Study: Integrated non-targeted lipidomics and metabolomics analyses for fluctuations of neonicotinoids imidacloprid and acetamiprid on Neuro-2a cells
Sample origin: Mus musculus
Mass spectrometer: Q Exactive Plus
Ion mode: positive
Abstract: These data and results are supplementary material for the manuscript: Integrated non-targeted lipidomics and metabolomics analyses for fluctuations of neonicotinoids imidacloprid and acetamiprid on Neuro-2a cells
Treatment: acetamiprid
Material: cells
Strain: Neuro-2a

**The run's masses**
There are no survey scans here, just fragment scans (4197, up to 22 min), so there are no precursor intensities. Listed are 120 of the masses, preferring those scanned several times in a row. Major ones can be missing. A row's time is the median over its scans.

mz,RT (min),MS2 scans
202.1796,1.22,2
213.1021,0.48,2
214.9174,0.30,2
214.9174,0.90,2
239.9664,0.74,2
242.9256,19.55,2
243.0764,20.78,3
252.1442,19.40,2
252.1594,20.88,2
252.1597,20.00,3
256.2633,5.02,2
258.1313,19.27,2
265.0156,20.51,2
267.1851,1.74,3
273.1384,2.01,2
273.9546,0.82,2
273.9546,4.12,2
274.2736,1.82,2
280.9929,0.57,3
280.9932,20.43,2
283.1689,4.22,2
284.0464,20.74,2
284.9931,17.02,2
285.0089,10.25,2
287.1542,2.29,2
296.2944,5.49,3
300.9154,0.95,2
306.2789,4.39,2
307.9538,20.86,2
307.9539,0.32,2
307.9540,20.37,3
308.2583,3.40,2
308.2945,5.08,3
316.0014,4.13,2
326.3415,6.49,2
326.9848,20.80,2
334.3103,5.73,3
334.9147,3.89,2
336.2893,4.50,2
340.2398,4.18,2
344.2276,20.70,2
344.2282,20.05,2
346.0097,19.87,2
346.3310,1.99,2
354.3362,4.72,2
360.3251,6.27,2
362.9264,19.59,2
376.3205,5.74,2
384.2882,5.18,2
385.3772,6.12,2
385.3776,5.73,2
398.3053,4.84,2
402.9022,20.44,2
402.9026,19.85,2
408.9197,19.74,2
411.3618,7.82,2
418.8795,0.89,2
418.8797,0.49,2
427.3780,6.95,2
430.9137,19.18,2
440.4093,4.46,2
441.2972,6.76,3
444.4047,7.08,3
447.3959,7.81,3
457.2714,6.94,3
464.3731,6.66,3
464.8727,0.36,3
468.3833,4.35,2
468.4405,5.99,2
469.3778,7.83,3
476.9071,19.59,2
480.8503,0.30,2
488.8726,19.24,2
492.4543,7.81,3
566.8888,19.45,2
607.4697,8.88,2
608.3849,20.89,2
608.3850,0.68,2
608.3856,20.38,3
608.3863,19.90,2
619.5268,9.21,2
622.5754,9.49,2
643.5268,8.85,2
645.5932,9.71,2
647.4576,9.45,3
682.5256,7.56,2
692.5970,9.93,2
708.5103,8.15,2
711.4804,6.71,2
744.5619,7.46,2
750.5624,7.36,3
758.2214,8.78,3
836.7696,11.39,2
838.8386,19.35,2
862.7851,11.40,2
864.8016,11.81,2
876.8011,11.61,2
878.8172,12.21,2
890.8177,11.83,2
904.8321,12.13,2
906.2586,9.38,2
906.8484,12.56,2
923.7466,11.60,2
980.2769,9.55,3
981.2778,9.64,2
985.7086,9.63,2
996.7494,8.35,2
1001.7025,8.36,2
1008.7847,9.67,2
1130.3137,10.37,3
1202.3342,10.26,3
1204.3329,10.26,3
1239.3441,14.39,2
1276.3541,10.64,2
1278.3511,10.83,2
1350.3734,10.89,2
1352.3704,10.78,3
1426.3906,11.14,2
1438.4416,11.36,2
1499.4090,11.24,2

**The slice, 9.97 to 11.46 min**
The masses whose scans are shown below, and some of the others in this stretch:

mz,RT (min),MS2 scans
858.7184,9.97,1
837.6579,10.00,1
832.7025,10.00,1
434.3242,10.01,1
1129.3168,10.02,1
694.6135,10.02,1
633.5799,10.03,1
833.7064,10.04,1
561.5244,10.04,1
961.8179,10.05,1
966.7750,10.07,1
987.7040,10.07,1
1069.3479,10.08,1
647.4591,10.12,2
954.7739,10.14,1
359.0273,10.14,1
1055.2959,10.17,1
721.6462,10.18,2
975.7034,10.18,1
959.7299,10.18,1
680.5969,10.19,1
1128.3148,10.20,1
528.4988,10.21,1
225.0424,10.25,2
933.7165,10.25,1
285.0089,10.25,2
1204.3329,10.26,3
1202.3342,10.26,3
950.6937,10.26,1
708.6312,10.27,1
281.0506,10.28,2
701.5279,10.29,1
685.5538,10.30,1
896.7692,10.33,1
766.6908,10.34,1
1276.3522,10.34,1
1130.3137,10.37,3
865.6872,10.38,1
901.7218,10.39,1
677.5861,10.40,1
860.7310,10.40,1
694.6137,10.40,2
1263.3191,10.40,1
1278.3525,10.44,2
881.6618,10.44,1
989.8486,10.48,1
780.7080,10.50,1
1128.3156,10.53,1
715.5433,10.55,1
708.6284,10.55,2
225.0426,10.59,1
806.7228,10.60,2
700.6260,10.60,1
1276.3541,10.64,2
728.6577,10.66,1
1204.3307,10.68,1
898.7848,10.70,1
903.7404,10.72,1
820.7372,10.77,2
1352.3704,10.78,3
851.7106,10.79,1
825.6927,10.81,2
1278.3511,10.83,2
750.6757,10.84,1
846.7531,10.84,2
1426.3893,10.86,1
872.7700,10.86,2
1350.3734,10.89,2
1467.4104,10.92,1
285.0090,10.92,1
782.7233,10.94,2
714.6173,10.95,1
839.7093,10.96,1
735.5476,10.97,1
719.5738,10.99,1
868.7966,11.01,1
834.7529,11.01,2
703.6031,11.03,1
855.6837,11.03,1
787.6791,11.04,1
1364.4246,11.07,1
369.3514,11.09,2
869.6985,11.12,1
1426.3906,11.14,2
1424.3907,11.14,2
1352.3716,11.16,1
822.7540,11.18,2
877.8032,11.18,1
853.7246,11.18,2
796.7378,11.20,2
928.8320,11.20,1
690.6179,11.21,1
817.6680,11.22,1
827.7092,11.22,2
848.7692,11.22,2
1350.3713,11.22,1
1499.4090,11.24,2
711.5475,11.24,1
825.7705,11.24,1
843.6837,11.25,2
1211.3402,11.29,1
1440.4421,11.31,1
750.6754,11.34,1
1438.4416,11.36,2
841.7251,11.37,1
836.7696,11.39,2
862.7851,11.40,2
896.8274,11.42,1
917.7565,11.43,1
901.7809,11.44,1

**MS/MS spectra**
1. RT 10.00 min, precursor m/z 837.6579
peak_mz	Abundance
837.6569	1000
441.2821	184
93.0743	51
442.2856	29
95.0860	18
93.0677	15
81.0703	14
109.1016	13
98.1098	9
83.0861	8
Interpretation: [M+Na]+ of C51H90O7; probably Sitoindoside I, CCCCCCCCCCCCCCCC(=O)OCC1OC(OC2CCC3(C)C(=CCC4C3CCC3(C)C(C(C)CCC(CC)C(C)C)CCC43)C2)C(O)C(O)C1O or a near isomer. This ion alone may not settle the call.

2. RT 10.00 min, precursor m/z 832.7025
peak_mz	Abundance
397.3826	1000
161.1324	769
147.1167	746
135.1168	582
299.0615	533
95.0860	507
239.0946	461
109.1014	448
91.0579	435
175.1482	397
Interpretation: Appears at about the same time as scan 1, and together they fit one molecule, C51H90O7, as [M+Na]+ there and [M+NH4]+ here. The ion is then C51H94NO7+.

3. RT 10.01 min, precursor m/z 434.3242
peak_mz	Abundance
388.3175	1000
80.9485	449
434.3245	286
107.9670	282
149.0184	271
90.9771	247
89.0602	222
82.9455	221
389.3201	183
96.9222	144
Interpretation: Best ion formula, uncertain: C26H44NO4+. This spectrum alone may not be enough to confirm it.

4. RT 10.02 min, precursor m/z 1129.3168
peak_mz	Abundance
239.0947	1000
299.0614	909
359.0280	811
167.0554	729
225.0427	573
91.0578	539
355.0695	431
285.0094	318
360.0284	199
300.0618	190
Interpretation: Reads as siloxane background ion.

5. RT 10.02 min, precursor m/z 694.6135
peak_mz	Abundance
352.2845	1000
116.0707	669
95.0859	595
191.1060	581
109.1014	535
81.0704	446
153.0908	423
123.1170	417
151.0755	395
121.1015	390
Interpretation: Low-mass fragments fit 121.1015 C9H13+, 116.0707 C5H10NO2+, 109.1014 C8H13+, 95.0859 C7H11+, 81.0704 C6H9+. Candidate ion formulas, none certain: C46H80NO3+, score 0.67.

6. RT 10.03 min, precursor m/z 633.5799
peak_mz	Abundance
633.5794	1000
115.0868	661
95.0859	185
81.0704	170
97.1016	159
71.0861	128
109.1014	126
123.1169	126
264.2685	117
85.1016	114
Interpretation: Low-mass fragments fit 115.0868 C5H11N2O+, 97.1016 C7H13+, 95.0859 C7H11+, 81.0704 C6H9+, 71.0861 C5H11+.

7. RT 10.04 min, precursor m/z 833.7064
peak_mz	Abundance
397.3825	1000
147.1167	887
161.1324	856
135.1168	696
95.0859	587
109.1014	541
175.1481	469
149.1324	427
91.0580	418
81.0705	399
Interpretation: Composition C51H94NO7+; not identified further. The selected precursor is its M+1 isotope peak.

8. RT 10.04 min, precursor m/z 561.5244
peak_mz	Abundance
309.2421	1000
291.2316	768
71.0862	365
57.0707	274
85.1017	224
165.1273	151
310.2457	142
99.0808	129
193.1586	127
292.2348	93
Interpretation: Low-mass fragments fit 99.0808 C6H11O+, 85.1017 C6H13+, 71.0862 C5H11+, 57.0707 C4H9+. Candidate ion formulas, none certain: C37H69O3+, score 0.87.

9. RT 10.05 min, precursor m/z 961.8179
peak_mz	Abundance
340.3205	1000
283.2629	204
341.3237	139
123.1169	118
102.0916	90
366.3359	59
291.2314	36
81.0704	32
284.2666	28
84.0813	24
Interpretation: Low-mass fragments fit 102.0916 C5H12NO+.

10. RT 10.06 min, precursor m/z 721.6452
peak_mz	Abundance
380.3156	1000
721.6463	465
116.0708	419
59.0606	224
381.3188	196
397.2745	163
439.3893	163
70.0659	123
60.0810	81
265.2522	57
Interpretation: Low-mass fragments fit 116.0708 C5H10NO2+, 70.0659 C4H8N+, 60.0810 C3H10N+, 59.0606 C2H7N2+. Candidate ion formulas, none certain: C44H85N2O5+, score 0.68.

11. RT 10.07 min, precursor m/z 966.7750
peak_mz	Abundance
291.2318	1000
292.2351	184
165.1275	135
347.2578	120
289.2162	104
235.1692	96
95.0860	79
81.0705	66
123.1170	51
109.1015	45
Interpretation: Low-mass fragments fit 95.0860 C7H11+, 81.0705 C6H9+.

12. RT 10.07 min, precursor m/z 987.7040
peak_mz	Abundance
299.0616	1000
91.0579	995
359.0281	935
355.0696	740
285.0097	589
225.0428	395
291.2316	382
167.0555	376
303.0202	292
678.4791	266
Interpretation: Reads as siloxane background ion.

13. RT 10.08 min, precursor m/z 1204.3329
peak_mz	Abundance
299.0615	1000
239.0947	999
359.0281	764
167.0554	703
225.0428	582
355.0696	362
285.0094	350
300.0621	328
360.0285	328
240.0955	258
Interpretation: Reads as siloxane background ion.

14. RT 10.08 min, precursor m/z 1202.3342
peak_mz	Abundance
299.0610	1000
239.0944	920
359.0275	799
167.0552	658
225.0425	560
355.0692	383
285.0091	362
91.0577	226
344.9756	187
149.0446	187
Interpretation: Reads as siloxane background ion.

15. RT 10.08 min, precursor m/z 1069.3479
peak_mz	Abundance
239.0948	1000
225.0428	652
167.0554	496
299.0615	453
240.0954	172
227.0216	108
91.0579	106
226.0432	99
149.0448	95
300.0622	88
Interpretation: Reads as siloxane background ion.

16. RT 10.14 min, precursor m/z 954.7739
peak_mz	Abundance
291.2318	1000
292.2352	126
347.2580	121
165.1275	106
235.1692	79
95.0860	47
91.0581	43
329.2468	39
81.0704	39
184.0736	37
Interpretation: Best ion formula, uncertain: C59H104NO8+.

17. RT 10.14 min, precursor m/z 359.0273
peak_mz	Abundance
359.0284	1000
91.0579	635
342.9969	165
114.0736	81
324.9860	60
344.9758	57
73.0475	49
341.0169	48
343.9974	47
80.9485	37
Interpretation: Candidate ion formulas, none certain: C10H15O12S+, score 0.16.

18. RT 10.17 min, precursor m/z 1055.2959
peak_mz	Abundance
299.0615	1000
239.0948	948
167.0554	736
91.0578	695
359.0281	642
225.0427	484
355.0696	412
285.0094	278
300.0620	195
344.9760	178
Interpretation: Reads as siloxane background ion.

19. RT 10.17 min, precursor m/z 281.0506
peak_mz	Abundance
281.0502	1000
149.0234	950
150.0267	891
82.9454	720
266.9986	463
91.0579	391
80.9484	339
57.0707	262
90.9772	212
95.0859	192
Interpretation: Low-mass fragments fit 57.0707 C4H9+.

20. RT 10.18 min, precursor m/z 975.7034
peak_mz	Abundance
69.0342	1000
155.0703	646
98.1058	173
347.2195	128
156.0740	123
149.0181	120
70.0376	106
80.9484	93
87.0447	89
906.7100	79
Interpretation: Low-mass fragments fit 87.0447 C4H7O2+, 69.0342 C4H5O+.

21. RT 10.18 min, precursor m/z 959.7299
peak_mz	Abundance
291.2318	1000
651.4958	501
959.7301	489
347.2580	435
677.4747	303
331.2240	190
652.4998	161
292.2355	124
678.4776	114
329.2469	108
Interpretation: Best ion formula, uncertain: C59H100NaO8+.

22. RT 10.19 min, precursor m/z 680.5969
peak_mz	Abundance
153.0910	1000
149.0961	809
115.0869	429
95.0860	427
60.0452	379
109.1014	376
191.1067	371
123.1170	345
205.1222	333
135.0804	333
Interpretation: Low-mass fragments fit 115.0869 C5H11N2O+, 109.1014 C8H13+, 95.0860 C7H11+, 60.0452 C2H6NO+.

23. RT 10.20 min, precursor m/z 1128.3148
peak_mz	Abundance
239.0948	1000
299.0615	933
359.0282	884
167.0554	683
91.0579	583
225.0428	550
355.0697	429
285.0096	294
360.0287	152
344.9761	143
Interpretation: Reads as siloxane background ion.

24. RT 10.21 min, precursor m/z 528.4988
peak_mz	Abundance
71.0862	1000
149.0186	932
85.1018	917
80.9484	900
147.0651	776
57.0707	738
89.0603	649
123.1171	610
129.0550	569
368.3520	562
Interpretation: Best ion formula, uncertain: C32H66NO4+. This ion alone may not settle the call.

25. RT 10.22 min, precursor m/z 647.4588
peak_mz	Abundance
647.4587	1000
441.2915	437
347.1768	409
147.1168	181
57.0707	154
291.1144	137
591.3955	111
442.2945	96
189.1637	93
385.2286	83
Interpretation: Tentatively Irgafos 168, CC(C)(C)c1ccc(OP(Oc2ccc(C(C)(C)C)cc2C(C)(C)C)Oc2ccc(C(C)(C)C)cc2C(C)(C)C)c(C(C)(C)C)c1 (C42H63O3P, [M+H]+).
Ranked candidates for C42H63O3P [M+H]+:
  Irgafos 168, CC(C)(C)c1ccc(OP(Oc2ccc(C(C)(C)C)cc2C(C)(C)C)Oc2ccc(C(C)(C)C)cc2C(C)(C)C)c(C(C)(C)C)c1 (0.58)
  tris(3,5-ditert-butylphenyl) phosphite, CC(C)(C)c1cc(OP(Oc2cc(C(C)(C)C)cc(C(C)(C)C)c2)Oc2cc(C(C)(C)C)cc(C(C)(C)C)c2)cc(C(C)(C)C)c1 (0.07)
  other (0.35)

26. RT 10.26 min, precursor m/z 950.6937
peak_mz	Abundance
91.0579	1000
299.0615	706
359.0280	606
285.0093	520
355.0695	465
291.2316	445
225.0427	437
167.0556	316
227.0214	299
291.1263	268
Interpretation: Unknown.

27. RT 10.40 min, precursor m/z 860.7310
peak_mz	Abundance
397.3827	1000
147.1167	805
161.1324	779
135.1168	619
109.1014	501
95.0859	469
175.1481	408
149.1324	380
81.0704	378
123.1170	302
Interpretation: [M+NH4]+ of C53H94O7: CCCCCCCCCCCCCCCCCC(=O)OCC1OC(OC2CCC3(C)C(=CCC4C3CCC3(C)C(C(C)CCC(CC)C(C)C)CCC43)C2)C(O)C(O)C1O, or an isomer much like it.

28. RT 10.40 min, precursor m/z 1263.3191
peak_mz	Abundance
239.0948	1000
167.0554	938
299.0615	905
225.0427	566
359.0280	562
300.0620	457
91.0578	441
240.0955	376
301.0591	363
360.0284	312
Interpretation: Reads as siloxane background ion.

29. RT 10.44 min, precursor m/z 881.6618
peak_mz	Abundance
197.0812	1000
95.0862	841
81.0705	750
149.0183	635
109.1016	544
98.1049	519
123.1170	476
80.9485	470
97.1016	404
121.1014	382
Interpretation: Elutes with scan 27, and the two masses fit one molecule, C53H94O7, as [M+NH4]+ there and [M+K]+ here. [M+K]+ of C53H94O7; probably CCCCCCCCCCCCCCCCCC(=O)OCC1OC(OC2CCC3(C)C(=CCC4C3CCC3(C)C(C(C)CCC(CC)C(C)C)CCC43)C2)C(O)C(O)C1O or a near isomer. This ion alone may not settle the call.

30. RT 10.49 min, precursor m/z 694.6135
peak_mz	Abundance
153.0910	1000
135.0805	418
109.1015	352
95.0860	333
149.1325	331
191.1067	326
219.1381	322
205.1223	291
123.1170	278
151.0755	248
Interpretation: Likely formula C46H76O3 ([M+NH4]+, ion C46H80NO3+). Class: Prenol lipids.
Ranked candidates for C46H76O3 [M+NH4]+:
  CCCCCCCCCCCCCCCCCC(=O)Oc1cc2c(c(C)c1C)OC(C)(CCC=C(C)CCC=C(C)CCC=C(C)C)CC2 (in silico) (0.11)
  other (0.89)

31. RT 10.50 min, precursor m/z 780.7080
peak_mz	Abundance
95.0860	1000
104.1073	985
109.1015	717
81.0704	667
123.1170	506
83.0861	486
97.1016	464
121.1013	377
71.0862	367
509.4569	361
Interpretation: Composition C48H94NO6+; not identified further.

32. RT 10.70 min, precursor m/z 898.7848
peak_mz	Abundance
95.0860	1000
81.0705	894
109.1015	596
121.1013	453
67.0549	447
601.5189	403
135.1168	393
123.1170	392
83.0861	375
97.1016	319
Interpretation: Lipid: TG 54:5 (C57H100O6, [M+NH4]+).

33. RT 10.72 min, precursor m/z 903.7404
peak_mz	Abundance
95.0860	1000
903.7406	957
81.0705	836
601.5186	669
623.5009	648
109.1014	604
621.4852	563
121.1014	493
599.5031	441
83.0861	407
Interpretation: Elutes with scan 32, and together they fit one molecule, C57H100O6, as [M+NH4]+ there and [M+Na]+ here. So this ion is probably C57H100NaO6+.

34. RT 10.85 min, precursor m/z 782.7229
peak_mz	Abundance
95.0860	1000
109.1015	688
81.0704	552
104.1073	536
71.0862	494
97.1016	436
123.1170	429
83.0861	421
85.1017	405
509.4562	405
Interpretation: Composition C48H96NO6+; not identified further.

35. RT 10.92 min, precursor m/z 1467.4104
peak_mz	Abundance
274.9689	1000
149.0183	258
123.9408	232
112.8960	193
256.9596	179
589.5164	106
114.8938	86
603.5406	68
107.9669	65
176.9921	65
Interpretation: Unknown.

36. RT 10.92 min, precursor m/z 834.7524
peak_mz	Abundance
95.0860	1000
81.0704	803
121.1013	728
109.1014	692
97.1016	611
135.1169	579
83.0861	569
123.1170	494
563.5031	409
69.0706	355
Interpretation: Level 3: TG 49:2 | C52H96O6 | [M+NH4]+. Sum composition; the individual chains are not resolved.

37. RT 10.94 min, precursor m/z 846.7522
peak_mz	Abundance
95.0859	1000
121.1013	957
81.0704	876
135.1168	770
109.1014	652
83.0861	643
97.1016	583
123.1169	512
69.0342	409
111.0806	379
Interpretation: Composition C53H100NO6+; not identified further.

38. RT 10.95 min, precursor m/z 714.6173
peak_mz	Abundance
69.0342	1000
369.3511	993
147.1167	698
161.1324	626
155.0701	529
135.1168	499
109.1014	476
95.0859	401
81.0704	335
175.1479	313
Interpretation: Composition C49H80NO2+; not identified further.

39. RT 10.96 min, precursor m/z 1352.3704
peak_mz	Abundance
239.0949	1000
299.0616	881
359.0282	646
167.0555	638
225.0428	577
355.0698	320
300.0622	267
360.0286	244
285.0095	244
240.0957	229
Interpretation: Reads as siloxane background ion.

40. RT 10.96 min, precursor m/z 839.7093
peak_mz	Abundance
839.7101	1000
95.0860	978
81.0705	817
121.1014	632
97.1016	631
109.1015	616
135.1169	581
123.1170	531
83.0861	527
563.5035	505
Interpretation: Comes out with scan 36, and together they fit one molecule, C52H96O6, as [M+NH4]+ there and [M+Na]+ here. The ion is then C52H96NaO6+.

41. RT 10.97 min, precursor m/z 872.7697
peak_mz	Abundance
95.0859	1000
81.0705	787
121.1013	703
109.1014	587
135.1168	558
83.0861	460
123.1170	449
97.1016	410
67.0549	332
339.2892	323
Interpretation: Likely formula C55H98O6 ([M+NH4]+, ion C55H102NO6+).

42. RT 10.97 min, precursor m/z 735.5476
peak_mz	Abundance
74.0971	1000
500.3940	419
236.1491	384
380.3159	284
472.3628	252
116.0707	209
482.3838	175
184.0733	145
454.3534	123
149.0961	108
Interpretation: Best ion formula, uncertain: C49H76KO2+. This ion alone may not settle the call. Some main peaks are unassigned, so the spectrum may be mixed.

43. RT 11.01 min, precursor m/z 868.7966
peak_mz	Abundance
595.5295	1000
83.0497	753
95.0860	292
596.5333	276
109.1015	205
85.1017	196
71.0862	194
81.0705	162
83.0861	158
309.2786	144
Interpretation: Low-mass fragments fit 109.1015 C8H13+, 95.0860 C7H11+, 85.1017 C6H13+, 83.0497 C5H7O+, 71.0862 C5H11+. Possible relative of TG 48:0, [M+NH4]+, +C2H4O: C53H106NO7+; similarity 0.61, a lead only.

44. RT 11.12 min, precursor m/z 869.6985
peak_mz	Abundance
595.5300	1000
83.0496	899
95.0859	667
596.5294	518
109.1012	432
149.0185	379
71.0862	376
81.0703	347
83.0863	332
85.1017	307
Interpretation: Best ion formula, uncertain: C53H98KO6+.

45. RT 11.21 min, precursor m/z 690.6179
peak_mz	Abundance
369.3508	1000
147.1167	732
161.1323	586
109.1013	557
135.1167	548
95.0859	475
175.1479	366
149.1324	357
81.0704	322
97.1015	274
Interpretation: Composition C47H80NO2+; not identified further.

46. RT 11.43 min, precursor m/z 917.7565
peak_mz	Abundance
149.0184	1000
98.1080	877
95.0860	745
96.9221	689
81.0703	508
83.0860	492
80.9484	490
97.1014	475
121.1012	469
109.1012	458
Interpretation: Low-mass fragments fit 121.1012 C9H13+, 97.1014 C7H13+, 95.0860 C7H11+, 83.0860 C6H11+, 81.0703 C6H9+.

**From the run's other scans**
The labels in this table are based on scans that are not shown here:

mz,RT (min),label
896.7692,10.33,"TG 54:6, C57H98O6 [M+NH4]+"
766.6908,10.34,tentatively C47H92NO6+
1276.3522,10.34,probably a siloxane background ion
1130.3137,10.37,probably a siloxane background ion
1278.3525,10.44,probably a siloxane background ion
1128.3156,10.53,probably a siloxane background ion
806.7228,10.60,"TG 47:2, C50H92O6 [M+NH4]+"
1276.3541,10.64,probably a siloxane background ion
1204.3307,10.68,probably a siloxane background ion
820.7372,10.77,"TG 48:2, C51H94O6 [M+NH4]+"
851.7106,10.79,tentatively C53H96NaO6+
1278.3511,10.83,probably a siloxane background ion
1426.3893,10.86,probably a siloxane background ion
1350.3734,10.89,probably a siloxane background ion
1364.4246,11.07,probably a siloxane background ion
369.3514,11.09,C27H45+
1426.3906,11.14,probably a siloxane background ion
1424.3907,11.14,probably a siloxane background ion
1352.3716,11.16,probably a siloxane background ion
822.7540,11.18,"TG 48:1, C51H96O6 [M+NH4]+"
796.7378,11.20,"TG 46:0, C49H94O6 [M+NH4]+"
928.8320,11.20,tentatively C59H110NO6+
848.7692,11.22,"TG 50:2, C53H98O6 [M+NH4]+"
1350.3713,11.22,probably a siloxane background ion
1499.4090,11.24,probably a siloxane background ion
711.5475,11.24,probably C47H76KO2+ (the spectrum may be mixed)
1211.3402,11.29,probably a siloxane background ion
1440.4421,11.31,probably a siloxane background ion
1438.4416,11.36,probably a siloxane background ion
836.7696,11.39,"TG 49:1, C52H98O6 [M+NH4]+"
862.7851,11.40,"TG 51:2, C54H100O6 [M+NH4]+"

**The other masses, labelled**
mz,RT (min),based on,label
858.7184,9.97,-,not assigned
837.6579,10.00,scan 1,"likely Sitoindoside I or an isomer, C51H90O7 [M+Na]+"
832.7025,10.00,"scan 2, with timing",probably [M+NH4]+ of the molecule that gives 837.6579 (likely Sitoindoside I or an isomer)
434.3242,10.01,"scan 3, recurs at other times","tentatively C26H44NO4+ (perhaps background, or a peak's tail)"
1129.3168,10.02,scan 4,probably a siloxane background ion
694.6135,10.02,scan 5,not assigned
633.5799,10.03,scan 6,not assigned
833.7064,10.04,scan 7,perhaps an isotope peak of C51H94NO7+
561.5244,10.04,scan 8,not assigned
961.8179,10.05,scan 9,not assigned
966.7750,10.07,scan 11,not assigned
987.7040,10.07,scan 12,probably a siloxane background ion
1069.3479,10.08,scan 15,probably a siloxane background ion
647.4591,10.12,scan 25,"tentatively Irgafos 168, C42H63O3P [M+H]+, usually a lab contaminant"
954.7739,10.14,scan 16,tentatively C59H104NO8+
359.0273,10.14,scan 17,not assigned
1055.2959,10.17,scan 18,probably a siloxane background ion
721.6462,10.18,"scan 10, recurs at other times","not assigned (perhaps background, or a peak's tail)"
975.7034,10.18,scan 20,not assigned
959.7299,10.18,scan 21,tentatively C59H100NaO8+
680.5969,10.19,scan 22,not assigned
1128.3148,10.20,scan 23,probably a siloxane background ion
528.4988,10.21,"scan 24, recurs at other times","tentatively C32H66NO4+ (perhaps background, or a peak's tail)"
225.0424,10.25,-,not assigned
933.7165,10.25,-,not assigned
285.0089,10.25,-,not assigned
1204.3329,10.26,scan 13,probably a siloxane background ion
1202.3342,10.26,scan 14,probably a siloxane background ion
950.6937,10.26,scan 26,not assigned
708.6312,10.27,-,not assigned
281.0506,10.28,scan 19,not assigned
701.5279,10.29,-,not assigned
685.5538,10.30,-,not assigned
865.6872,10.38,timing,probably [M+Na]+ of the molecule that gives 860.7310 (C53H94O7)
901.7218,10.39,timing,probably [M+Na]+ of the molecule that gives 896.7692 (TG 54:6)
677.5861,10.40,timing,probably [M+H]+ of the molecule that gives 694.6137 (C46H76O3)
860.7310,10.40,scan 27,"CCCCCCCCCCCCCCCCCC(=O)OCC1OC(OC2CCC3(C)C(=CCC4C3CCC3(C)C(C(C)CCC(CC)C(C)C)CCC43)C2)C(O)C(O)C1O or an isomer, C53H94O7 [M+NH4]+"
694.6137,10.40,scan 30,probably C46H76O3 [M+NH4]+
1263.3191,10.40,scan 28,probably a siloxane background ion
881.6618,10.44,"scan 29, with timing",probably [M+K]+ of the molecule that gives 860.7310 (C53H94O7)
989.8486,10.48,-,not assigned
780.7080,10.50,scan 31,C48H94NO6+
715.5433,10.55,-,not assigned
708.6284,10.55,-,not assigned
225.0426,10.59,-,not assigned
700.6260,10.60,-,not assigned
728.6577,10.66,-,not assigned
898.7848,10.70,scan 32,"TG 54:5, C57H100O6 [M+NH4]+"
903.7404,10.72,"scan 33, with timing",probably [M+Na]+ of the molecule that gives 898.7848 (TG 54:5)
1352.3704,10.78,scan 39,probably a siloxane background ion
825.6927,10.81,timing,probably [M+Na]+ of the molecule that gives 820.7372 (TG 48:2)
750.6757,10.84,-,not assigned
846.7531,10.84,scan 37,C53H100NO6+
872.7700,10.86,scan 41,probably C55H98O6 [M+NH4]+
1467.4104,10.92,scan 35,not assigned
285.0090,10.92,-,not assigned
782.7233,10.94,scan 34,C48H96NO6+
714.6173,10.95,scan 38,C49H80NO2+
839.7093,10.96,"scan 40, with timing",probably [M+Na]+ of the molecule that gives 834.7529 (TG 49:2)
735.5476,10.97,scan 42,tentatively C49H76KO2+ (the spectrum may be mixed)
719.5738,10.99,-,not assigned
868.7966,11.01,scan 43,not assigned
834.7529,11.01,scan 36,"TG 49:2, C52H96O6 [M+NH4]+"
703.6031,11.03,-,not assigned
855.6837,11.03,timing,probably [M+K]+ of the molecule that gives 834.7529 (TG 49:2)
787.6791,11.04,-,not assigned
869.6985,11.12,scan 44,tentatively C53H98KO6+
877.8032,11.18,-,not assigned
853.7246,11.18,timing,probably [M+Na]+ of the molecule that gives 848.7692 (TG 50:2)
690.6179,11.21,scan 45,C47H80NO2+
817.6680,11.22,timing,probably [M+K]+ of the molecule that gives 796.7378 (TG 46:0)
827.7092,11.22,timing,probably [M+Na]+ of the molecule that gives 822.7540 (TG 48:1)
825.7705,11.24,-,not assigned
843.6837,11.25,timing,probably [M+K]+ of the molecule that gives 822.7540 (TG 48:1)
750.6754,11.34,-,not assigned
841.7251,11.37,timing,probably [M+Na]+ of the molecule that gives 836.7696 (TG 49:1)
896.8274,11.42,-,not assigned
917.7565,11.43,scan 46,not assigned
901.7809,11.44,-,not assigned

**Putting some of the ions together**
- At 10.00 min, 2 masses probably come from one molecule, likely Sitoindoside I or an isomer (C51H90O7): 837.6579 [M+Na]+ and 832.7025 [M+NH4]+.
- At 10.33 min, 2 masses probably come from one molecule, TG 54:6 (C57H98O6): 896.7692 [M+NH4]+ and 901.7218 [M+Na]+.
- At 10.40 min, 3 masses probably come from one molecule, CCCCCCCCCCCCCCCCCC(=O)OCC1OC(OC2CCC3(C)C(=CCC4C3CCC3(C)C(C(C)CCC(CC)C(C)C)CCC43)C2)C(O)C(O)C1O or an isomer (C53H94O7): 860.7310 [M+NH4]+, 865.6872 [M+Na]+ and 881.6618 [M+K]+.
- At 10.40 min, 2 masses probably come from one molecule, C46H76O3: 694.6137 [M+NH4]+ and 677.5861 [M+H]+.
- At 10.70 min, 2 masses probably come from one molecule, TG 54:5 (C57H100O6): 898.7848 [M+NH4]+ and 903.7404 [M+Na]+.
- At 10.77 min, 2 masses probably come from one molecule, TG 48:2 (C51H94O6): 820.7372 [M+NH4]+ and 825.6927 [M+Na]+.
- At 11.01 min, 3 masses probably come from one molecule, TG 49:2 (C52H96O6): 834.7529 [M+NH4]+, 839.7093 [M+Na]+ and 855.6837 [M+K]+.
- At 11.18 min, 3 masses probably come from one molecule, TG 48:1 (C51H96O6): 822.7540 [M+NH4]+, 827.7092 [M+Na]+ and 843.6837 [M+K]+.
- At 11.20 min, 2 masses probably come from one molecule, TG 46:0 (C49H94O6): 796.7378 [M+NH4]+ and 817.6680 [M+K]+.
- At 11.22 min, 2 masses probably come from one molecule, TG 50:2 (C53H98O6): 848.7692 [M+NH4]+ and 853.7246 [M+Na]+.
- At 11.39 min, 2 masses probably come from one molecule, TG 49:1 (C52H98O6): 836.7696 [M+NH4]+ and 841.7251 [M+Na]+.